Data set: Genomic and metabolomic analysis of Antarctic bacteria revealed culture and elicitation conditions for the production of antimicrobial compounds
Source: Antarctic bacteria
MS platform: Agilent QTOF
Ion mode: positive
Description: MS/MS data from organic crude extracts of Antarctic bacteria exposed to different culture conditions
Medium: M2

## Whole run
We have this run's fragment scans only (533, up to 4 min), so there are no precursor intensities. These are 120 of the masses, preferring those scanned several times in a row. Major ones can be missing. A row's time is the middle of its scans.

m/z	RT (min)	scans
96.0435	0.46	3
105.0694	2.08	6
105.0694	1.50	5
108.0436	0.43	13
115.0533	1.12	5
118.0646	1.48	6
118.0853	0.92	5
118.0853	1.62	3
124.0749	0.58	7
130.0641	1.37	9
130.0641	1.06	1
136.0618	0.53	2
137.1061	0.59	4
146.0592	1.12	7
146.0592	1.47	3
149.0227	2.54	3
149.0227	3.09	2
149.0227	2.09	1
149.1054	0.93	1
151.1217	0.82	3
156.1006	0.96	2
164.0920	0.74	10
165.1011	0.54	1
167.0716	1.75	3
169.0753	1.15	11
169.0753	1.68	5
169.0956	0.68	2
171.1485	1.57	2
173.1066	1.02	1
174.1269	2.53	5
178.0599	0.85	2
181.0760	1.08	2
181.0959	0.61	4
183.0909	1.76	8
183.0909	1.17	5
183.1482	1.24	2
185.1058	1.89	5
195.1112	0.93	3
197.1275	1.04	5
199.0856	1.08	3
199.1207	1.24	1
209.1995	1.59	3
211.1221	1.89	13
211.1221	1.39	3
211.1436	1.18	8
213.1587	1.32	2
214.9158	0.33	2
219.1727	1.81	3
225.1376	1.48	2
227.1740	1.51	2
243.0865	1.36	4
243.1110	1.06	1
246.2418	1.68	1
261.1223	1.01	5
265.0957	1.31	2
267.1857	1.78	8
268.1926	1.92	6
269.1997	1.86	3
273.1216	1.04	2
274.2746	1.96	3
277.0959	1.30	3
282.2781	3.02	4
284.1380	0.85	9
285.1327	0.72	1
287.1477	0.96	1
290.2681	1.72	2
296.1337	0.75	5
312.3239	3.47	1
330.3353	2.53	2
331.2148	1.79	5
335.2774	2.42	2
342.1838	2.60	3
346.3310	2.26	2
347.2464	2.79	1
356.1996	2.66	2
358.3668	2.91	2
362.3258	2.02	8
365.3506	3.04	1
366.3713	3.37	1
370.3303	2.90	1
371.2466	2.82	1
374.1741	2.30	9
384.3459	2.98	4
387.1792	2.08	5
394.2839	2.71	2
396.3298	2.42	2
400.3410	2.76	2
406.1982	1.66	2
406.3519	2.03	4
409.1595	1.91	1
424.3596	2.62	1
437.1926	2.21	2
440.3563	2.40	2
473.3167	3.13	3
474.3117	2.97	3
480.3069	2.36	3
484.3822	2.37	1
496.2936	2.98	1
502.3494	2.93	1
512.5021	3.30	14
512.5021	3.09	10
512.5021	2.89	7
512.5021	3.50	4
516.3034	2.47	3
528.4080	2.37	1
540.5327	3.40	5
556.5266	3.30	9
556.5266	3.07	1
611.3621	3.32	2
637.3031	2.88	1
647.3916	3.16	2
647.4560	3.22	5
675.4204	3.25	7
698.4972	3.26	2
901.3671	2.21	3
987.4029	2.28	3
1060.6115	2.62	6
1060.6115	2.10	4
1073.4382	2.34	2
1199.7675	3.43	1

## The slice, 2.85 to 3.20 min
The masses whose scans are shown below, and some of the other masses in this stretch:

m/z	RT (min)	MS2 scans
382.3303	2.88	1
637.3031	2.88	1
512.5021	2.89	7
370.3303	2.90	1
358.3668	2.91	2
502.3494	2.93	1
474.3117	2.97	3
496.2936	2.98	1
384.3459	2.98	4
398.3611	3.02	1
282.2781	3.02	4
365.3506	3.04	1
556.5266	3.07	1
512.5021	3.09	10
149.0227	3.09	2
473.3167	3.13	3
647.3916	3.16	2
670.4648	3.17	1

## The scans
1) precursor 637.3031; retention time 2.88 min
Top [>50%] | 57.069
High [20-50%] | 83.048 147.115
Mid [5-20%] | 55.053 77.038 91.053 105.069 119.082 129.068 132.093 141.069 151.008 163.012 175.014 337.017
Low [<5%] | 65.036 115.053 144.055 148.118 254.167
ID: By mass alone: 57.069 C4H9+, 55.053 C4H7+. No confident formula. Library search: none.

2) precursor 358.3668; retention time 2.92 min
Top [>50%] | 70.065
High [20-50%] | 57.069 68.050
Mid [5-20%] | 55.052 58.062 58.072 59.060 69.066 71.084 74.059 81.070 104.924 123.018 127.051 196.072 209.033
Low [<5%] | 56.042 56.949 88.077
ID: Tentatively Stearyldiethanolamine, CCCCCCCCCCCCCCCCCCN(CCO)CCO or a related isomer (C22H47NO2, [M+H]+). (p = 0.52). Likely class: Organonitrogen compounds.
Peaks: m/z 88.077 C4H10NO+ | m/z 81.070 C6H9+ | m/z 74.059 C3H8NO+ | m/z 71.084 C5H11+ | m/z 70.065 C4H8N+ | m/z 68.050 C4H6N+ | m/z 57.069 C4H9+ | m/z 55.052 C4H7+

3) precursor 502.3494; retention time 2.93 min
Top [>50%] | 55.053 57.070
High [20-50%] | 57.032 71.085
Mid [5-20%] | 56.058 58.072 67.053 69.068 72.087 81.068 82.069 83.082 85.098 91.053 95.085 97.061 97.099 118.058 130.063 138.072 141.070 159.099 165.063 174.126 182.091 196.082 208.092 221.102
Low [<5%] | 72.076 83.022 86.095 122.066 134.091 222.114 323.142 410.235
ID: By mass alone: 141.070 C11H9+, 71.085 C5H11+, 57.070 C4H9+, 57.032 C3H5O+, 55.053 C4H7+. No confident formula. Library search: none.

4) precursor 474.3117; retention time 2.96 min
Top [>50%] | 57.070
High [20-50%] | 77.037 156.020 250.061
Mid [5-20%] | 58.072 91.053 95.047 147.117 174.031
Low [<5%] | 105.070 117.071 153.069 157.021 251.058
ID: Tentative composition C28H45NO3P+. (p = 0.79).
Structure candidates for C28H44NO3P [M+H]+, most likely first: CC(C)(C)c1ccc(OP(N)(=O)Oc2ccc(C(C)(C)C)cc2C(C)(C)C)c(C(C)(C)C)c1 (in silico) 15% | not listed 85%
Peaks: m/z 250.061 C12H13NO3P+ | m/z 174.031 C6H9NO3P+ | m/z 147.117 C11H15+ | m/z 117.071 C9H9+ | m/z 91.053 C7H7+ | m/z 77.037 C6H5+ | m/z 57.070 C4H9+

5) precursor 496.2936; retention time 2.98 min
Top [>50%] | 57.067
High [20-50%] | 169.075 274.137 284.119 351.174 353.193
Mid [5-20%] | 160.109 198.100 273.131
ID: Tentative composition C28H44NNaO3P+. This ion alone may not settle the call.

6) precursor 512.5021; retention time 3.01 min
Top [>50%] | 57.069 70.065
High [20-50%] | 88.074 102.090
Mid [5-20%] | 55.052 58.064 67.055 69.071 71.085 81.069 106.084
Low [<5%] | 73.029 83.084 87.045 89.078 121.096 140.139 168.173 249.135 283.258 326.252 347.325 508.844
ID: Formula candidates: C32H66NO3+, score 0.81. If C32H66NO3+: fragment formulas: 168.173 C11H22N+, 106.084 C4H12NO2+, 102.090 C5H12NO+, 88.074 C4H10NO+, 87.045 C4H7O2+, 83.084 C6H11+, 81.069 C6H9+, 73.029 C3H5O2+, 71.085 C5H11+, 70.065 C4H8N+, 69.071 C5H9+, 67.055 C5H7+, 58.064 C3H8N+, 57.069 C4H9+. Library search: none.

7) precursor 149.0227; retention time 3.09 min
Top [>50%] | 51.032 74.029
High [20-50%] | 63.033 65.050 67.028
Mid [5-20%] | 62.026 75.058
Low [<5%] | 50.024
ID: Tentative composition C8H5O3+. A better scan would help confirm this. Some main peaks are unassigned, so the spectrum may be mixed.

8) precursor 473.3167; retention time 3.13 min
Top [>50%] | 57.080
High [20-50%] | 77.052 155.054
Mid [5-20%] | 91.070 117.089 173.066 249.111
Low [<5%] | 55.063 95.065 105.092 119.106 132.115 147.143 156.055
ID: Ion formula C29H46O3P+; adduct and structure open. A better scan would help confirm this. Some main peaks are unassigned, so the spectrum may be mixed.

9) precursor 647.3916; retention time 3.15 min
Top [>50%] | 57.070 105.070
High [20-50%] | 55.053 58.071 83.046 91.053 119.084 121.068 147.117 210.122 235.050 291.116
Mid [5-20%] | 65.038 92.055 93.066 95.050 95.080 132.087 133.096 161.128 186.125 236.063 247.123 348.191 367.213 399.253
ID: By mass alone: 133.096 C5H13N2O2+, 105.070 C8H9+, 57.070 C4H9+, 55.053 C4H7+. No confident formula. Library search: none.

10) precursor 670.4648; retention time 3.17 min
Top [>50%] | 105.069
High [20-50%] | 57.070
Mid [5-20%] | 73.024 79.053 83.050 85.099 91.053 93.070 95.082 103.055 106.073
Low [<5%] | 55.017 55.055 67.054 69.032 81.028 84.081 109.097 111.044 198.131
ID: Tentative composition C40H64NO7+. (p = 0.54).
Structure candidates for C40H60O7 [M+NH4]+, most likely first: CCCCCCCCCCCCCCCCCC(=O)OCC(O)C1OC(c2ccc(C)cc2)OC2COC(c3ccc(C)cc3)OC21 38% | not listed 62%
Peaks: m/z 105.069 C8H9+ | m/z 103.055 C8H7+ | m/z 93.070 C7H9+ | m/z 91.053 C7H7+ | m/z 83.050 C5H7O+ | m/z 79.053 C6H7+ | m/z 57.070 C4H9+ | m/z 55.055 C4H7+ | m/z 55.017 C3H3O+

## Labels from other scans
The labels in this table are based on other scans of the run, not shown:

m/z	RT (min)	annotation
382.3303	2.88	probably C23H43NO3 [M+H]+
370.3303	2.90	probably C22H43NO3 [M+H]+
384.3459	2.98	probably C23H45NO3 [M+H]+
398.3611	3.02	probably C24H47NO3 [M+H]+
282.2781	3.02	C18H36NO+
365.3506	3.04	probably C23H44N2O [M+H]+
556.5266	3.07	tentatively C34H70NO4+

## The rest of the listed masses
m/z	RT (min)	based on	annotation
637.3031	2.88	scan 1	unlabelled
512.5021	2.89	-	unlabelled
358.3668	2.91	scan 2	tentatively Stearyldiethanolamine or an isomer, C22H47NO2 [M+H]+, usually a lab contaminant
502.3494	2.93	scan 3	unlabelled
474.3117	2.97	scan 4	tentatively C28H45NO3P+
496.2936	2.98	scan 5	tentatively C28H44NNaO3P+
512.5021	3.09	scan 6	unlabelled
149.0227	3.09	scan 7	tentatively C8H5O3+ (the spectrum may be mixed)
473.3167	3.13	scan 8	probably C29H46O3P+ (the spectrum may be mixed)
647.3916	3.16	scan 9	unlabelled
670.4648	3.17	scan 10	tentatively C40H64NO7+